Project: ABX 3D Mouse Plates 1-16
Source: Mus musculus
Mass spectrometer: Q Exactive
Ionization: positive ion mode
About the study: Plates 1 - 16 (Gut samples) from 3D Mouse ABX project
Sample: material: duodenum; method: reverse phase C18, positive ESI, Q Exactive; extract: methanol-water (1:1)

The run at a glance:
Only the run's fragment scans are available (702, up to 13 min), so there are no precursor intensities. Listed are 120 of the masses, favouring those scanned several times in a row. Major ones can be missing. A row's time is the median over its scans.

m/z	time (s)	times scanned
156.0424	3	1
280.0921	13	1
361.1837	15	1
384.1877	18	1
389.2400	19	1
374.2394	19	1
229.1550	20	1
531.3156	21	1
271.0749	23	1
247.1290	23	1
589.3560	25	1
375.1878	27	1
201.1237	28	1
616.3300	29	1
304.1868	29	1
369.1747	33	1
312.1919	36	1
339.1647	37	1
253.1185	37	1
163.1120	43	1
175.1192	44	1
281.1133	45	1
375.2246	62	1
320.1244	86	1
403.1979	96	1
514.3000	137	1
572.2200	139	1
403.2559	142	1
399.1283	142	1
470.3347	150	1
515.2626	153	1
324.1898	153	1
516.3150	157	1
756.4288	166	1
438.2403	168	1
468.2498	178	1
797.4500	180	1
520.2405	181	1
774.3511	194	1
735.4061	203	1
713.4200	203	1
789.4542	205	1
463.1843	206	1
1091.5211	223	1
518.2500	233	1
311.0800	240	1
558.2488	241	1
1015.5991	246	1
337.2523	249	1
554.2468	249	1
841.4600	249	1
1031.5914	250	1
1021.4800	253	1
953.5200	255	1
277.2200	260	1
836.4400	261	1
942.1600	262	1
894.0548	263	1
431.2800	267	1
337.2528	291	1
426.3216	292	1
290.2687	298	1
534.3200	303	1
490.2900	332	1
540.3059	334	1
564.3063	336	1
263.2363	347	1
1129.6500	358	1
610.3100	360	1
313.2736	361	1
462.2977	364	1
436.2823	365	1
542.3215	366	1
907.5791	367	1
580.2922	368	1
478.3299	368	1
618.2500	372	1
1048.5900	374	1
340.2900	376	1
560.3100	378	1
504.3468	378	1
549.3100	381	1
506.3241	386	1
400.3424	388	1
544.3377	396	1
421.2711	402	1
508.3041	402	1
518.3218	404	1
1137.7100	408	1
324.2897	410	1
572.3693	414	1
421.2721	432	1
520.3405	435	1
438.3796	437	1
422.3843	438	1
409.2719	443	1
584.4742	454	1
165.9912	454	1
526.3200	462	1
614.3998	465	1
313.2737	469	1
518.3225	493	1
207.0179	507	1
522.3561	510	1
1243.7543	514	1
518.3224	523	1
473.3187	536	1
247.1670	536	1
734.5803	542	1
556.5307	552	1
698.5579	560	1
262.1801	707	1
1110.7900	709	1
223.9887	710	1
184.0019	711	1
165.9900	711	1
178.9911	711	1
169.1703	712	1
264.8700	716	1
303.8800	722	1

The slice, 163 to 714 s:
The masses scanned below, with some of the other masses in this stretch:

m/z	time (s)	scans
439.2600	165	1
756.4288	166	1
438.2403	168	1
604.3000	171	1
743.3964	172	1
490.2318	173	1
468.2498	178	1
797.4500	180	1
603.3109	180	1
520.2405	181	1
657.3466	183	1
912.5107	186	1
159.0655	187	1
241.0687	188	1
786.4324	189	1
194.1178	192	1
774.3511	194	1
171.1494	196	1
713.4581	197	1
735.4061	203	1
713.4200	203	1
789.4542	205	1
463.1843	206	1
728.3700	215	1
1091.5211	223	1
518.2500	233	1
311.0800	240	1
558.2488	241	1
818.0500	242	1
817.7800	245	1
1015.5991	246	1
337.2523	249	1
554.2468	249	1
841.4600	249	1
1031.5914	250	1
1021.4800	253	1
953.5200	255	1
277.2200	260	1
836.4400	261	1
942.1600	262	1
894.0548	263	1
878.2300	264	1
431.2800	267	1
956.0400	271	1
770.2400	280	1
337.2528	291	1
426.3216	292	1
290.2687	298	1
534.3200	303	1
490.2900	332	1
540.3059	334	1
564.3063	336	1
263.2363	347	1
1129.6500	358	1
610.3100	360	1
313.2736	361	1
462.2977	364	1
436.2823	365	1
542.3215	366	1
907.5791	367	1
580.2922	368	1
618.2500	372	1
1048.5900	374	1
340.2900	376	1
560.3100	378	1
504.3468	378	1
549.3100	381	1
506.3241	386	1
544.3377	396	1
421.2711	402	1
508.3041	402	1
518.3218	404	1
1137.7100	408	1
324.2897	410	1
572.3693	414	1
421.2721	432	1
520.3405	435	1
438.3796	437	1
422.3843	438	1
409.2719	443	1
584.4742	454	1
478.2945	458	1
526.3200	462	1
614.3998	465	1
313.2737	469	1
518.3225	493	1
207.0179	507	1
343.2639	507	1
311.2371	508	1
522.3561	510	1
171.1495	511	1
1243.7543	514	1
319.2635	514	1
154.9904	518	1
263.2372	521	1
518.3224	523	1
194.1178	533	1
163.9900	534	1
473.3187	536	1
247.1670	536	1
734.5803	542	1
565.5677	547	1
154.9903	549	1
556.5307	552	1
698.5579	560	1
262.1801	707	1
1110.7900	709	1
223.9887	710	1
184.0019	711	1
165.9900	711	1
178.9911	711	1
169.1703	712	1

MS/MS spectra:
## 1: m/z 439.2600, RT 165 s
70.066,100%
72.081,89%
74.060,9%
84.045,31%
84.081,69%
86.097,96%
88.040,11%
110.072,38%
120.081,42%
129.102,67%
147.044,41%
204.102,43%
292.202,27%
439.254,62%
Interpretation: By mass alone: 129.102 C6H13N2O+, 120.081 C8H10N+, 110.072 C5H8N3+, 88.040 C3H6NO2+, 86.097 C5H12N+, 84.081 C5H10N+, 84.045 C4H6NO+, 74.060 C3H8NO+, 72.081 C4H10N+, 70.066 C4H8N+. Possible markers: 120.081 (phenylalanine immonium), 110.072 (histidine immonium), 86.097 (leucine or isoleucine immonium). Tentative formulas, best first: C26H35N2O4+ 0.28. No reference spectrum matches.

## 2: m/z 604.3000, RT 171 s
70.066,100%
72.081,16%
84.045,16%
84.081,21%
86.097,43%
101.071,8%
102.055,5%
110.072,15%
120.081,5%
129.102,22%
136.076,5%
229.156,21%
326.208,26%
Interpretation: Best ion formula, uncertain: C26H46N5O9S+. This ion alone may not settle the call. Estimated probability 0.54.
Assigned peaks:
- 326.208 C16H28N3O4+
- 229.156 C11H21N2O3+
- 136.076 C8H10NO+
- 129.102 C6H13N2O+
- 120.081 C8H10N+
- 110.072 C5H8N3+
- 102.055 C4H8NO2+
- 101.071 C4H9N2O+
- 86.097 C5H12N+
- 84.081 C5H10N+
- 84.045 C4H6NO+
- 72.081 C4H10N+
- 70.066 C4H8N+

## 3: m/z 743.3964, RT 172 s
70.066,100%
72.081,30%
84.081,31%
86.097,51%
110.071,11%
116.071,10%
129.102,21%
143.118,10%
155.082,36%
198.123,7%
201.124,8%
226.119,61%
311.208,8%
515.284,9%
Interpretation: Best ion formula, uncertain: C32H55N8O12+. This scan alone may not settle the call. Estimated probability 0.69.
Assigned peaks:
- 226.119 C10H16N3O3+
- 201.124 C9H17N2O3+
- 155.082 C7H11N2O2+
- 143.118 C7H15N2O+
- 129.102 C6H13N2O+
- 116.071 C5H10NO2+
- 110.071 C5H8N3+
- 86.097 C5H12N+
- 84.081 C5H10N+
- 72.081 C4H10N+
- 70.066 C4H8N+

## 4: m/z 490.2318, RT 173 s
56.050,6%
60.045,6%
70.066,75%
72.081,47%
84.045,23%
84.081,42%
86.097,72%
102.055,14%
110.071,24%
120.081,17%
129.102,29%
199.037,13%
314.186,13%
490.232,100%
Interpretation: Tentatively COc1cc(C=CC(=O)N(CCCCN)CCCNC(=O)C=Cc2ccc(O)cc2)ccc1O or a related isomer (C26H33N3O5, [M+Na]+). This ion alone may not settle the call. Estimated probability 0.52.
Assigned peaks:
- 490.232 precursor
- 199.037 C10H8NaO3+
- 129.102 C6H13N2O+
- 120.081 C8H10N+
- 110.071 C5H8N3+
- 102.055 C4H8NO2+
- 86.097 C5H12N+
- 84.081 C5H10N+
- 84.045 C4H6NO+
- 72.081 C4H10N+
- 70.066 C4H8N+
- 60.045 C2H6NO+
- 56.050 C3H6N+

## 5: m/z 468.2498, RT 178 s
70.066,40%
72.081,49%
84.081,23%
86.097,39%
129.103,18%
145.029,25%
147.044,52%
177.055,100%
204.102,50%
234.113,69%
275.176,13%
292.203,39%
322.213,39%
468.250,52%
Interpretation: Ion C26H34N3O5+, likely [M+H]+ of C26H33N3O5; structure open. Estimated probability 0.96.
Structure candidates for C26H33N3O5 [M+H]+, most likely first:
- COc1cc(C=CC(=O)NCCCN(CCCCN)C(=O)C=Cc2ccc(O)cc2)ccc1O (22%)
- COc1cc(C=CC(=O)N(CCCCN)CCCNC(=O)C=Cc2ccc(O)cc2)ccc1O (21%)
- COc1cc(C=CC(=O)N(CCCN)CCCCNC(=O)C=Cc2ccc(O)cc2)ccc1O (5%)
- COc1cc(C=CC(=O)NCCCCNCCCNC(=O)C=Cc2ccc(O)cc2)ccc1O (3%)
- other (49%)
Assigned peaks:
- 468.250 precursor
- 322.213 C17H28N3O3+
- 292.203 C16H26N3O2+
- 275.176 C16H23N2O2+
- 234.113 C13H16NO3+
- 204.102 C12H14NO2+
- 177.055 C10H9O3+
- 147.044 C9H7O2+
- 145.029 C9H5O2+
- 129.103 C6H13N2O+
- 86.097 C5H12N+
- 84.081 C5H10N+
- 72.081 C4H10N+
- 70.066 C4H8N+

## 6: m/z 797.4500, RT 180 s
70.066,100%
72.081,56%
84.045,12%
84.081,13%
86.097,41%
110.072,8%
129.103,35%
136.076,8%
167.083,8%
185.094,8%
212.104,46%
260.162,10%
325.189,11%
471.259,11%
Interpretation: Ion C35H61N10O11+, likely [M+H]+ of C35H60N10O11; structure open. This scan alone may not settle the call. Estimated probability 0.71.
Assigned peaks:
- 260.162 C12H18N7+
- 212.104 C9H14N3O3+
- 136.076 C8H10NO+
- 129.103 C6H13N2O+
- 110.072 C5H8N3+
- 86.097 C5H12N+
- 84.081 C5H10N+
- 84.045 C4H6NO+
- 72.081 C4H10N+
- 70.066 C4H8N+

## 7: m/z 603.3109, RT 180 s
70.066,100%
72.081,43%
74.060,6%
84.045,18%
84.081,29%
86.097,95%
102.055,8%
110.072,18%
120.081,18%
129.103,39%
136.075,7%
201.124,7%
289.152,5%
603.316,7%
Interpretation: Best ion formula, uncertain: C27H44N6NaO8+. This ion alone may not settle the call. Estimated probability 0.77.
Assigned peaks:
- 603.316 precursor
- 289.152 C11H21N4O5+
- 136.075 C8H10NO+
- 129.103 C6H13N2O+
- 120.081 C8H10N+
- 110.072 C5H8N3+
- 102.055 C4H8NO2+
- 86.097 C5H12N+
- 84.081 C5H10N+
- 84.045 C4H6NO+
- 74.060 C3H8NO+
- 72.081 C4H10N+
- 70.066 C4H8N+

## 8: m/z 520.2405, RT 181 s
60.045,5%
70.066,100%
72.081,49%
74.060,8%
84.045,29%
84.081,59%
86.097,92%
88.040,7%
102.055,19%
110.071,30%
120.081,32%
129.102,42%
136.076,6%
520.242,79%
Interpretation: Best ion formula, uncertain: C27H35N3NaO6+. This scan alone may not settle the call. Estimated probability 0.61.
Assigned peaks:
- 520.242 precursor
- 136.076 C8H10NO+
- 129.102 C6H13N2O+
- 120.081 C8H10N+
- 110.071 C5H8N3+
- 102.055 C4H8NO2+
- 88.040 C3H6NO2+
- 86.097 C5H12N+
- 84.081 C5H10N+
- 84.045 C4H6NO+
- 74.060 C3H8NO+
- 72.081 C4H10N+
- 70.066 C4H8N+
- 60.045 C2H6NO+

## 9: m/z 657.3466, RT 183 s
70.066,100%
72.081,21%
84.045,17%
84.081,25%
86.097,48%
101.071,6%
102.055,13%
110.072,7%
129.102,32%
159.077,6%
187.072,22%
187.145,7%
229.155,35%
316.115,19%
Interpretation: By mass alone: 159.077 C6H11N2O3+, 129.102 C6H13N2O+, 110.072 C5H8N3+, 102.055 C4H8NO2+, 101.071 C4H9N2O+, 86.097 C5H12N+, 84.081 C5H10N+, 84.045 C4H6NO+, 72.081 C4H10N+, 70.066 C4H8N+. Possible markers: 86.097 (leucine or isoleucine immonium), 84.081 (lysine or pipecolate immonium), 84.045 (glutamate or glutamine fragment). No confident formula. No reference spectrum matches.

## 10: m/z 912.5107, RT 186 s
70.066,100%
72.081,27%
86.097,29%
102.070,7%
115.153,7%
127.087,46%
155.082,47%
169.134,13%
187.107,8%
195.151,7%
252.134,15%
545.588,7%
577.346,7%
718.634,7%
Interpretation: By mass alone: 169.134 C9H17N2O+, 155.082 C7H11N2O2+, 127.087 C6H11N2O+, 86.097 C5H12N+, 72.081 C4H10N+, 70.066 C4H8N+. Possible markers: 86.097 (leucine or isoleucine immonium), 70.066 (proline immonium). No confident formula. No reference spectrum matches.

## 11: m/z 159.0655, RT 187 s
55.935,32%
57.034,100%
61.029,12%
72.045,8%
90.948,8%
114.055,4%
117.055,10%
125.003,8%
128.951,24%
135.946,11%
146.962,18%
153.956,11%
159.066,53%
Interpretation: Best ion formula, uncertain: C7H11O4+. May be an in-source fragment. Estimated probability 0.74.
Assigned peaks:
- 159.066 precursor
- 117.055 C5H9O3+ (C2H2O lost)
- 61.029 C2H5O2+ (C5H6O2 lost)
- 57.034 C3H5O+

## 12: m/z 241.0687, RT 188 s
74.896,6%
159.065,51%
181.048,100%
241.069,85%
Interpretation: [M+Na]+ of C9H14O6; probably triacetin, CC(=O)OCC(COC(C)=O)OC(C)=O or a near isomer. Estimated probability 0.81.
Structure candidates for C9H14O6 [M+Na]+, most likely first:
- triacetin, CC(=O)OCC(COC(C)=O)OC(C)=O (44%)
- dimethyl 3-acetyloxypentanedioate, COC(=O)CC(CC(=O)OC)OC(C)=O (9%)
- other (47%)
Assigned peaks:
- 241.069 precursor
- 181.048 C7H10NaO4+ (C2H4O2 lost)
- 159.065 C7H11O4+ (C2H3NaO2 lost)

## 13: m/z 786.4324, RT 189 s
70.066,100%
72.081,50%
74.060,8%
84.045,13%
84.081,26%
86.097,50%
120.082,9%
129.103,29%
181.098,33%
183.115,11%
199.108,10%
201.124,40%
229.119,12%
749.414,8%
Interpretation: By mass alone: 129.103 C6H13N2O+, 120.082 C8H10N+, 86.097 C5H12N+, 84.081 C5H10N+, 84.045 C4H6NO+, 74.060 C3H8NO+, 72.081 C4H10N+, 70.066 C4H8N+. Possible markers: 86.097 (leucine or isoleucine immonium), 84.081 (lysine or pipecolate immonium), 70.066 (proline immonium). No confident formula. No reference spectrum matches.

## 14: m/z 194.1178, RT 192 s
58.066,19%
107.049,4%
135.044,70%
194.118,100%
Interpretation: [M]+ of C11H16NO2; best candidate, uncertain: (4-carboxyphenyl)methyl-trimethylazanium, C[N+](C)(C)Cc1ccc(C(=O)O)cc1. Estimated probability 0.58.
Structure candidates for C11H16NO2 [M]+, most likely first:
- (4-carboxyphenyl)methyl-trimethylazanium, C[N+](C)(C)Cc1ccc(C(=O)O)cc1 (58%)
- (3-carboxyphenyl)methyl-trimethylazanium, C[N+](C)(C)Cc1cccc(C(=O)O)c1 (6%)
- other (36%)
Assigned peaks:
- 194.118 precursor
- 135.044 C8H7O2+ (C3H9N lost)
- 107.049 C7H7O+ (C4H9NO lost)
- 58.066 C3H8N+

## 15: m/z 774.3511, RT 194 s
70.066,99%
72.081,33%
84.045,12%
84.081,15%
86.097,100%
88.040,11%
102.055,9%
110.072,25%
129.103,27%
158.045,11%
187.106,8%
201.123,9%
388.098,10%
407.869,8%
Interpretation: By mass alone: 158.045 C6H8NO4+, 129.103 C6H13N2O+, 110.072 C5H8N3+, 102.055 C4H8NO2+, 88.040 C3H6NO2+, 86.097 C5H12N+, 84.081 C5H10N+, 84.045 C4H6NO+, 72.081 C4H10N+, 70.066 C4H8N+. Possible markers: 110.072 (histidine immonium), 86.097 (leucine or isoleucine immonium), 70.066 (proline immonium). No confident formula. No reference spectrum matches.

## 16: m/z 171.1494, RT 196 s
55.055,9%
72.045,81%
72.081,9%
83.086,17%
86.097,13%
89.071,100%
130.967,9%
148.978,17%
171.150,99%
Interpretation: Ion C9H19N2O+, likely [M+H]+ of C9H18N2O; structure open. Estimated probability 0.89.
Structure candidates for C9H18N2O [M+H]+, most likely first:
- 3-Cyclohexyl-1,1-dimethylurea, CN(C)C(=O)NC1CCCCC1 (27%)
- other (73%)
Assigned peaks:
- 171.150 precursor
- 89.071 C3H9N2O+ (C6H10 lost)
- 86.097 C5H12N+ (C4H7NO lost)
- 83.086 C6H11+ (C3H8N2O lost)
- 72.081 C4H10N+ (C5H9NO lost)
- 72.045 C3H6NO+ (C6H13N lost)
- 55.055 C4H7+

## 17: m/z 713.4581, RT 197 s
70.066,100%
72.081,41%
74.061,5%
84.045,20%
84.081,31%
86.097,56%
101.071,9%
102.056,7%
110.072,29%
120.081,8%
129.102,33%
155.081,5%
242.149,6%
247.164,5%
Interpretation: Best ion formula, uncertain: C33H61N8O9+. Estimated probability 0.53.
Assigned peaks:
- 242.149 C11H20N3O3+
- 155.081 C7H11N2O2+
- 129.102 C6H13N2O+
- 120.081 C8H10N+
- 110.072 C5H8N3+
- 102.056 C4H8NO2+
- 101.071 C4H9N2O+
- 86.097 C5H12N+
- 84.081 C5H10N+
- 84.045 C4H6NO+
- 74.061 C3H8NO+
- 72.081 C4H10N+
- 70.066 C4H8N+

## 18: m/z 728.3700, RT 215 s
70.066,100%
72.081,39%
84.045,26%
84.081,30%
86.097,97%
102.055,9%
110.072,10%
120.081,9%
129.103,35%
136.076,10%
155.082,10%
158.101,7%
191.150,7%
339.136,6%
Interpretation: By mass alone: 155.082 C7H11N2O2+, 136.076 C8H10NO+, 129.103 C6H13N2O+, 120.081 C8H10N+, 110.072 C5H8N3+, 102.055 C4H8NO2+, 86.097 C5H12N+, 84.081 C5H10N+, 84.045 C4H6NO+, 72.081 C4H10N+, 70.066 C4H8N+. Possible markers: 86.097 (leucine or isoleucine immonium), 84.081 (lysine or pipecolate immonium), 84.045 (glutamate or glutamine fragment). Tentative formulas, best first: C45H50N3O6+ 0.15. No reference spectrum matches.

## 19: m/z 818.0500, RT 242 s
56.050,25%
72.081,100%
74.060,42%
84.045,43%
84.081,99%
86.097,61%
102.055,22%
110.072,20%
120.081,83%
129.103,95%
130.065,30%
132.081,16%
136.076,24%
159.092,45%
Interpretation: By mass alone: 159.092 C10H11N2+, 136.076 C8H10NO+, 132.081 C9H10N+, 130.065 C9H8N+, 129.103 C6H13N2O+, 120.081 C8H10N+, 110.072 C5H8N3+, 102.055 C4H8NO2+, 86.097 C5H12N+, 84.081 C5H10N+, 84.045 C4H6NO+, 74.060 C3H8NO+, 72.081 C4H10N+, 56.050 C3H6N+. Possible markers: 159.092 (tryptophan immonium), 136.076 (tyrosine immonium), 130.065 (indole methylene). No confident formula. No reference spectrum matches.

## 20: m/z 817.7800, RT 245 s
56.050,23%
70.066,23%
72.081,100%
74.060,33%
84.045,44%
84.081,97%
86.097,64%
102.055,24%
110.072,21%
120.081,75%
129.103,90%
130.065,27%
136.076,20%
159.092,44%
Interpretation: By mass alone: 159.092 C10H11N2+, 136.076 C8H10NO+, 130.065 C9H8N+, 129.103 C6H13N2O+, 120.081 C8H10N+, 110.072 C5H8N3+, 102.055 C4H8NO2+, 86.097 C5H12N+, 84.081 C5H10N+, 84.045 C4H6NO+, 74.060 C3H8NO+, 72.081 C4H10N+, 70.066 C4H8N+, 56.050 C3H6N+. Possible markers: 159.092 (tryptophan immonium), 136.076 (tyrosine immonium), 130.065 (indole methylene). No confident formula. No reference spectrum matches.

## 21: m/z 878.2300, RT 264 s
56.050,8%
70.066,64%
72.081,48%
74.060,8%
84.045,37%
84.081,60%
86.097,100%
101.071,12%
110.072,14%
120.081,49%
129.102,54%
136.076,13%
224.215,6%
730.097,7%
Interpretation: By mass alone: 136.076 C8H10NO+, 129.102 C6H13N2O+, 120.081 C8H10N+, 110.072 C5H8N3+, 101.071 C4H9N2O+, 86.097 C5H12N+, 84.081 C5H10N+, 84.045 C4H6NO+, 74.060 C3H8NO+, 72.081 C4H10N+, 70.066 C4H8N+, 56.050 C3H6N+. Possible markers: 120.081 (phenylalanine immonium), 86.097 (leucine or isoleucine immonium), 84.081 (lysine or pipecolate immonium). No confident formula. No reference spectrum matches.

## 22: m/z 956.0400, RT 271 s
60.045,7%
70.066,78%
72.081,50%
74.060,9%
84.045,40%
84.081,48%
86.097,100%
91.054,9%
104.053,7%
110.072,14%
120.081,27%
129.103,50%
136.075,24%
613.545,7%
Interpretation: By mass alone: 129.103 C6H13N2O+, 120.081 C8H10N+, 110.072 C5H8N3+, 91.054 C7H7+, 86.097 C5H12N+, 84.081 C5H10N+, 84.045 C4H6NO+, 74.060 C3H8NO+, 72.081 C4H10N+, 70.066 C4H8N+, 60.045 C2H6NO+. Possible markers: 120.081 (phenylalanine immonium), 86.097 (leucine or isoleucine immonium), 84.081 (lysine or pipecolate immonium). No confident formula. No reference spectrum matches.

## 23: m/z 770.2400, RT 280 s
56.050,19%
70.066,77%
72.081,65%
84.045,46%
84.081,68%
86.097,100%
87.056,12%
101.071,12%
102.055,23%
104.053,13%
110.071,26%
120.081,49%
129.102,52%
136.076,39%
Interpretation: By mass alone: 136.076 C8H10NO+, 129.102 C6H13N2O+, 120.081 C8H10N+, 110.071 C5H8N3+, 102.055 C4H8NO2+, 101.071 C4H9N2O+, 87.056 C3H7N2O+, 86.097 C5H12N+, 84.081 C5H10N+, 84.045 C4H6NO+, 72.081 C4H10N+, 70.066 C4H8N+, 56.050 C3H6N+. Possible markers: 136.076 (tyrosine immonium), 120.081 (phenylalanine immonium), 110.071 (histidine immonium). No confident formula. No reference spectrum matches.

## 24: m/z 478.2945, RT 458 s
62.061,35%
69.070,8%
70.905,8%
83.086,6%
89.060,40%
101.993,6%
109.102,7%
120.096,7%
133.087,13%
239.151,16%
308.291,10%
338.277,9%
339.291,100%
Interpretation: By mass alone: 133.087 C6H13O3+, 109.102 C8H13+, 89.060 C4H9O2+, 83.086 C6H11+, 69.070 C5H9+, 62.061 C2H8NO+. Possible markers: 89.060 (polyethylene glycol unit). No confident formula. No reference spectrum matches.

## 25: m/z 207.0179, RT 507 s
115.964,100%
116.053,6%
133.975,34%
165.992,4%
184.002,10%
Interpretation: Reads as inorganic or metal-containing ion. Estimated probability 0.80.

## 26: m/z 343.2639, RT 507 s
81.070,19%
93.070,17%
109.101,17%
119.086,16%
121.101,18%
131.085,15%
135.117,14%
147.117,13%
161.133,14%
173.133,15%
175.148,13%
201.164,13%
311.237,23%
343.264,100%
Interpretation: A weak lead: FA 22:6 methyl ester, C23H34O2, [M+H]+. Estimated probability 0.51.
Assigned peaks:
- 343.264 precursor
- 311.237 C22H31O+ (CH4O lost)
- 201.164 C15H21+
- 175.148 C13H19+
- 173.133 C13H17+
- 161.133 C12H17+
- 147.117 C11H15+
- 135.117 C10H15+
- 131.085 C10H11+
- 121.101 C9H13+
- 119.086 C9H11+
- 109.101 C8H13+
- 93.070 C7H9+
- 81.070 C6H9+

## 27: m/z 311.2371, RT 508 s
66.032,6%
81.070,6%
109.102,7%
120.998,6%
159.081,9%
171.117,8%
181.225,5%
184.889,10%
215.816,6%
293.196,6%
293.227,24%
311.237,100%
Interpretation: Best ion formula, uncertain: C22H31O+. Estimated probability 0.88.
Structure candidates, most likely first:
- CC12CCC(O)CC1CCC1C2CCC23CC=CC(=O)C2CCC13 as [M+H-H2O]+ (16%)
- CCC1C(C)CC2C3C=CC4=CC=CCC4(C)C3C(=O)CC12C as [M+H]+ (12%)
- CC12CCC(O)CC1CCC1C2CCC23C=CC(=O)CC2CCC13 as [M+H-H2O]+ (8%)
- other (64%)
Assigned peaks:
- 311.237 precursor
- 293.227 C22H29+ (H2O lost)
- 171.117 C13H15+
- 159.081 C11H11O+
- 109.102 C8H13+
- 81.070 C6H9+

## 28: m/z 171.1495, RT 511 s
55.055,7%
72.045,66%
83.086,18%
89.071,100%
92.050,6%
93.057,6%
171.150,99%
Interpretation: Ion C9H19N2O+, likely [M+H]+ of C9H18N2O; structure open. Estimated probability 0.90.
Structure candidates for C9H18N2O [M+H]+, most likely first:
- 3-Cyclohexyl-1,1-dimethylurea, CN(C)C(=O)NC1CCCCC1 (28%)
- other (72%)
Assigned peaks:
- 171.150 precursor
- 92.050 C6H6N+
- 89.071 C3H9N2O+ (C6H10 lost)
- 83.086 C6H11+ (C3H8N2O lost)
- 72.045 C3H6NO+ (C6H13N lost)
- 55.055 C4H7+

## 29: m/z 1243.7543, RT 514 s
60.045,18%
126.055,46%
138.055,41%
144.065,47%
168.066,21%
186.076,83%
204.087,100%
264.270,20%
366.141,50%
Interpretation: Tentatively iGb4Cer t18:0/16:1, CCCCCCC=CCCCCCCCC(=O)NC(COC1OC(CO)C(OC2OC(CO)C(O)C(OC3OC(CO)C(O)C(OC4OC(CO)C(O)C(O)C4NC(C)=O)C3O)C2O)C(O)C1O)C(O)C(O)CCCCCCCCCCCCCC or a related isomer (C60H110N2O24, [M+H]+). Estimated probability 0.52. Class: Sphingolipids.
Assigned peaks:
- 366.141 C14H24NO10+
- 264.270 C18H34N+
- 204.087 C8H14NO5+
- 186.076 C8H12NO4+
- 168.066 C8H10NO3+
- 144.065 C6H10NO3+
- 138.055 C7H8NO2+
- 126.055 C6H8NO2+
- 60.045 C2H6NO+

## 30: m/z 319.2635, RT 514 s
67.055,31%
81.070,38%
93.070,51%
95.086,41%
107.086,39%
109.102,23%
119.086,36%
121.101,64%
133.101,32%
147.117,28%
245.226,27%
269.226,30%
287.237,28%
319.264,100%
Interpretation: A weak lead: FA 20:3;O methyl ester, C21H36O3, [M+H-H2O]+. Estimated probability 0.74.
Assigned peaks:
- 319.264 precursor
- 287.237 C20H31O+ (CH4O lost)
- 269.226 C20H29+
- 147.117 C11H15+
- 133.101 C10H13+
- 121.101 C9H13+
- 119.086 C9H11+
- 109.102 C8H13+
- 107.086 C8H11+
- 95.086 C7H11+
- 93.070 C7H9+
- 81.070 C6H9+
- 67.055 C5H7+

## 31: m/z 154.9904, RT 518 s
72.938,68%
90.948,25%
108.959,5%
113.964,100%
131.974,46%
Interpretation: Reads as inorganic or metal-containing ion. Estimated probability 0.80.

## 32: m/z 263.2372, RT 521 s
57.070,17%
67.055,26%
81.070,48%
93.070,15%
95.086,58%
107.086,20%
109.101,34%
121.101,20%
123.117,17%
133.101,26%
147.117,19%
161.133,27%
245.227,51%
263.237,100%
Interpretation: The ion is C18H31O+. Estimated probability 1.00.
Assigned peaks:
- 263.237 precursor
- 245.227 C18H29+ (H2O lost)
- 161.133 C12H17+
- 147.117 C11H15+
- 133.101 C10H13+
- 123.117 C9H15+
- 121.101 C9H13+
- 109.101 C8H13+
- 107.086 C8H11+
- 95.086 C7H11+
- 93.070 C7H9+
- 81.070 C6H9+
- 67.055 C5H7+
- 57.070 C4H9+

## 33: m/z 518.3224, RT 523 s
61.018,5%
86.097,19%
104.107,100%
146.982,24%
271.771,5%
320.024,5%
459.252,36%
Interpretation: Likely the lipid LPC 16:0 (C24H50NO7P, [M+Na]+). Estimated probability 0.72.
Assigned peaks:
- 146.982 C2H5NaO4P+
- 104.107 C5H14NO+
- 86.097 C5H12N+

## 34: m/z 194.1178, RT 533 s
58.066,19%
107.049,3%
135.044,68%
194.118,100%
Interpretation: [M]+ of C11H16NO2; best candidate, uncertain: (4-carboxyphenyl)methyl-trimethylazanium, C[N+](C)(C)Cc1ccc(C(=O)O)cc1. Estimated probability 0.58.
Structure candidates for C11H16NO2 [M]+, most likely first:
- (4-carboxyphenyl)methyl-trimethylazanium, C[N+](C)(C)Cc1ccc(C(=O)O)cc1 (58%)
- (3-carboxyphenyl)methyl-trimethylazanium, C[N+](C)(C)Cc1cccc(C(=O)O)c1 (6%)
- other (36%)
Assigned peaks:
- 194.118 precursor
- 135.044 C8H7O2+ (C3H9N lost)
- 107.049 C7H7O+ (C4H9NO lost)
- 58.066 C3H8N+

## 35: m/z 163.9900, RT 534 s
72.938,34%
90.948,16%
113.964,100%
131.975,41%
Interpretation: Reads as inorganic or metal-containing ion. Estimated probability 0.80.

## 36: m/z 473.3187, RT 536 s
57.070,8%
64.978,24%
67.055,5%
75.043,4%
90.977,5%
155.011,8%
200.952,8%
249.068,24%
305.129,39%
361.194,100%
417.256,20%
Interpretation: Ion C29H46O3P+, likely [M+H]+ of C29H45O3P; structure open. Estimated probability 0.89.
Structure candidates for C29H45O3P [M+H]+, most likely first:
- CC(C)(C)c1ccc(OP(C)(=O)Oc2ccc(C(C)(C)C)cc2C(C)(C)C)c(C(C)(C)C)c1 (25%)
- bis(2,4-ditert-butylphenyl) methyl phosphite, COP(Oc1ccc(C(C)(C)C)cc1C(C)(C)C)Oc1ccc(C(C)(C)C)cc1C(C)(C)C (14%)
- Cc1cc(C(C)(C)C)c(OP(O)Oc2ccc(C(C)(C)C)cc2C(C)(C)C)c(C(C)(C)C)c1 (11%)
- other (50%)
Assigned peaks:
- 417.256 C25H38O3P+ (C4H8 lost)
- 361.194 C21H30O3P+
- 305.129 C17H22O3P+
- 249.068 C13H14O3P+
- 67.055 C5H7+
- 57.070 C4H9+

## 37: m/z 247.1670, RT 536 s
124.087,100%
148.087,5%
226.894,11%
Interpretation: The ion is C12H19N6+. This scan alone may not settle the call. Estimated probability 0.92.
Assigned peaks:
- 148.087 C8H10N3+ (C4H9N3 lost)
- 124.087 C6H10N3+

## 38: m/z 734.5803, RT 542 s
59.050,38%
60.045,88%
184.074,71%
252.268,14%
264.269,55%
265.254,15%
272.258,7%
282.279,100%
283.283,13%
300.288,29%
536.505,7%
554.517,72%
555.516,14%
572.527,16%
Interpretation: Mass differences fit C6H10O5 to 572.527, C6H12O6 to 554.517. By mass alone: 60.045 C2H6NO+, 59.050 C3H7O+. Tentative formulas, best first: C40H80NO10+ 0.22; C39H81N3O7P+ 0.14. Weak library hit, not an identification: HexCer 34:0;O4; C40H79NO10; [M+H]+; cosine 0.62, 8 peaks. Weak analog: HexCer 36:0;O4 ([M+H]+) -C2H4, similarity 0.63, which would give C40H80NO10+.

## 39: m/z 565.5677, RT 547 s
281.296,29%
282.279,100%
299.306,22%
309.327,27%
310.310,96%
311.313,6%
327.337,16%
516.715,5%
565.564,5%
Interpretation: [M+H]+ of C36H72N2O2; probably N-[2-(hexadecanoylamino)ethyl]octadecanamide, CCCCCCCCCCCCCCCCCC(=O)NCCNC(=O)CCCCCCCCCCCCCCC or a near isomer. Estimated probability 0.73.
Assigned peaks:
- 565.564 precursor
- 327.337 C20H43N2O+
- 310.310 C20H40NO+
- 309.327 C20H41N2+
- 299.306 C18H39N2O+
- 282.279 C18H36NO+
- 281.296 C18H37N2+

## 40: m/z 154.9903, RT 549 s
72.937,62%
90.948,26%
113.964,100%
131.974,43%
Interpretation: Reads as inorganic or metal-containing ion. Estimated probability 0.80.

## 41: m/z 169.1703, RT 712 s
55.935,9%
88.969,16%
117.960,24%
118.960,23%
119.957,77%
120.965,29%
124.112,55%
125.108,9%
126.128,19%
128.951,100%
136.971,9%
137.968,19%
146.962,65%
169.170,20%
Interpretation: Best ion formula, uncertain: C10H21N2+. This spectrum alone may not be enough to confirm it. Some main peaks are unassigned, so the spectrum may be mixed.

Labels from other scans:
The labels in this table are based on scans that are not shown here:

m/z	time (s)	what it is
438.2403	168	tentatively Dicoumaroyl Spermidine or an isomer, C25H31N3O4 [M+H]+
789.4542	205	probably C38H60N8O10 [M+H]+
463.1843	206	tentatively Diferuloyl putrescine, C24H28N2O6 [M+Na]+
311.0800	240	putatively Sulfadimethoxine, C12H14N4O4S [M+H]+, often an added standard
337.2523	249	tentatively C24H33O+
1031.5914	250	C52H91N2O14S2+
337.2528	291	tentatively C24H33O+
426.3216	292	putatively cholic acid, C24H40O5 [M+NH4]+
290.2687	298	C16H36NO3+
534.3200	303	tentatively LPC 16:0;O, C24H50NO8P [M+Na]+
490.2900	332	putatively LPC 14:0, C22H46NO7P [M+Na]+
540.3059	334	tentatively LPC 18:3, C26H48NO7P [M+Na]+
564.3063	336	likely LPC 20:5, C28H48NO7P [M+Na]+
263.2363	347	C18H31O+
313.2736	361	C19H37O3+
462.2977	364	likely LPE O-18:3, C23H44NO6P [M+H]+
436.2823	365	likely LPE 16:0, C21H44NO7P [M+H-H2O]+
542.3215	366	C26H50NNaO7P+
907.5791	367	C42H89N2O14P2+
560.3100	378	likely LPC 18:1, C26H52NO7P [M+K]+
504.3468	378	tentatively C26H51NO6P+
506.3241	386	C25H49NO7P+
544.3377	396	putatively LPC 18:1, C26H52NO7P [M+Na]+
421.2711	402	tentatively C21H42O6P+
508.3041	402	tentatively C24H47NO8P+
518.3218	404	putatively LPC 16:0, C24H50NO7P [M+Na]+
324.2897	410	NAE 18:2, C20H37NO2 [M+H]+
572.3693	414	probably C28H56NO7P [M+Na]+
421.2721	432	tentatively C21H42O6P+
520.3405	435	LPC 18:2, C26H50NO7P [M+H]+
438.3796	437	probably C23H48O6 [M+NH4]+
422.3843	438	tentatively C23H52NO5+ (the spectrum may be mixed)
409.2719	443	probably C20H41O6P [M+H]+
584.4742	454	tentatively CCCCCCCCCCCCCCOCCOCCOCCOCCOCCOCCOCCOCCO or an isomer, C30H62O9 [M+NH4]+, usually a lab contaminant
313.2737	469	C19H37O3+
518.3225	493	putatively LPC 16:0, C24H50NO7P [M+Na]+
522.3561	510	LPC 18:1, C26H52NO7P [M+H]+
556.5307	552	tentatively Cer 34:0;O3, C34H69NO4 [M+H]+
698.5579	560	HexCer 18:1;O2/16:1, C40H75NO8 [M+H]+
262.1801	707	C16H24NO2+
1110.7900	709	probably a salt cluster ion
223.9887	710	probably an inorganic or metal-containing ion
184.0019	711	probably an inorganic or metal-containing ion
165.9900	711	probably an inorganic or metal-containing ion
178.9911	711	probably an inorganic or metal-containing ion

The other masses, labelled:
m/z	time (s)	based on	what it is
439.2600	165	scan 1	unknown
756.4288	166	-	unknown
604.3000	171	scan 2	tentatively C26H46N5O9S+
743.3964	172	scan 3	tentatively C32H55N8O12+
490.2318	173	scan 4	tentatively COc1cc(C=CC(=O)N(CCCCN)CCCNC(=O)C=Cc2ccc(O)cc2)ccc1O or an isomer, C26H33N3O5 [M+Na]+
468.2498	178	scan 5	probably C26H33N3O5 [M+H]+
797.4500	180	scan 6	probably C35H60N10O11 [M+H]+
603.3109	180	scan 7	tentatively C27H44N6NaO8+
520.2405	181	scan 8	tentatively C27H35N3NaO6+
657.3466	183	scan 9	unknown
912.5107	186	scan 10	unknown
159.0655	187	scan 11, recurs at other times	tentatively C7H11O4+ (perhaps background, or a peak's tail)
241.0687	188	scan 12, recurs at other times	likely triacetin or an isomer, C9H14O6 [M+Na]+ (perhaps background, or a peak's tail)
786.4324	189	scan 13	unknown
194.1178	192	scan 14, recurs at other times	tentatively (4-carboxyphenyl)methyl-trimethylazanium, C11H16NO2 [M]+, usually a lab contaminant (perhaps background, or a peak's tail)
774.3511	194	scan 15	unknown
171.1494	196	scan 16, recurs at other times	probably C9H18N2O [M+H]+ (perhaps background, or a peak's tail)
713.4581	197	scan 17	tentatively C33H61N8O9+
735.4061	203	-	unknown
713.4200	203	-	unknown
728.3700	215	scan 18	unknown
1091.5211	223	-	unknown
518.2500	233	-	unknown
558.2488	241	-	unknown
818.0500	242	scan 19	unknown
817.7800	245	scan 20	unknown
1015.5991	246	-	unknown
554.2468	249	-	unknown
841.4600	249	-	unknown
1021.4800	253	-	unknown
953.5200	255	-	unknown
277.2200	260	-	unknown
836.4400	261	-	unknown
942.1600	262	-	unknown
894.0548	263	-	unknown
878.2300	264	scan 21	unknown
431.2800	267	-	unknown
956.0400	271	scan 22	unknown
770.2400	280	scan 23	unknown
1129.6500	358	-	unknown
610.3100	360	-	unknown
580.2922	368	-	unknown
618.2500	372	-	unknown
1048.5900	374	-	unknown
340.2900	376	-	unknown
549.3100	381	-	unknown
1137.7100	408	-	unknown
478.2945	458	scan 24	unknown
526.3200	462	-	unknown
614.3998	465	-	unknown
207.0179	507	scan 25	probably an inorganic or metal-containing ion
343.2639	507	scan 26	tentatively FA 22:6 methyl ester, C23H34O2 [M+H]+
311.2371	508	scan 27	tentatively C22H31O+
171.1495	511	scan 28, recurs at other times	probably C9H18N2O [M+H]+ (perhaps background, or a peak's tail)
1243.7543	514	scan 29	tentatively iGb4Cer t18:0/16:1 or an isomer, C60H110N2O24 [M+H]+
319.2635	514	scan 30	tentatively FA 20:3;O methyl ester, C21H36O3 [M+H-H2O]+
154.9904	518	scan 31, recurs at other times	probably an inorganic or metal-containing ion (perhaps background, or a peak's tail)
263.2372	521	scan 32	C18H31O+
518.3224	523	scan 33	likely LPC 16:0, C24H50NO7P [M+Na]+
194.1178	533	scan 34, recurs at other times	tentatively (4-carboxyphenyl)methyl-trimethylazanium, C11H16NO2 [M]+, usually a lab contaminant (perhaps background, or a peak's tail)
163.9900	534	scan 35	probably an inorganic or metal-containing ion
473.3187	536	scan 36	probably C29H45O3P [M+H]+
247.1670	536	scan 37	probably C12H19N6+
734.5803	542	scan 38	unknown
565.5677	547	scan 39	likely N-[2-(hexadecanoylamino)ethyl]octadecanamide or an isomer, C36H72N2O2 [M+H]+, usually a lab contaminant
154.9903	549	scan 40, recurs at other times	probably an inorganic or metal-containing ion (perhaps background, or a peak's tail)
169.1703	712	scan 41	tentatively C10H21N2+ (the spectrum may be mixed)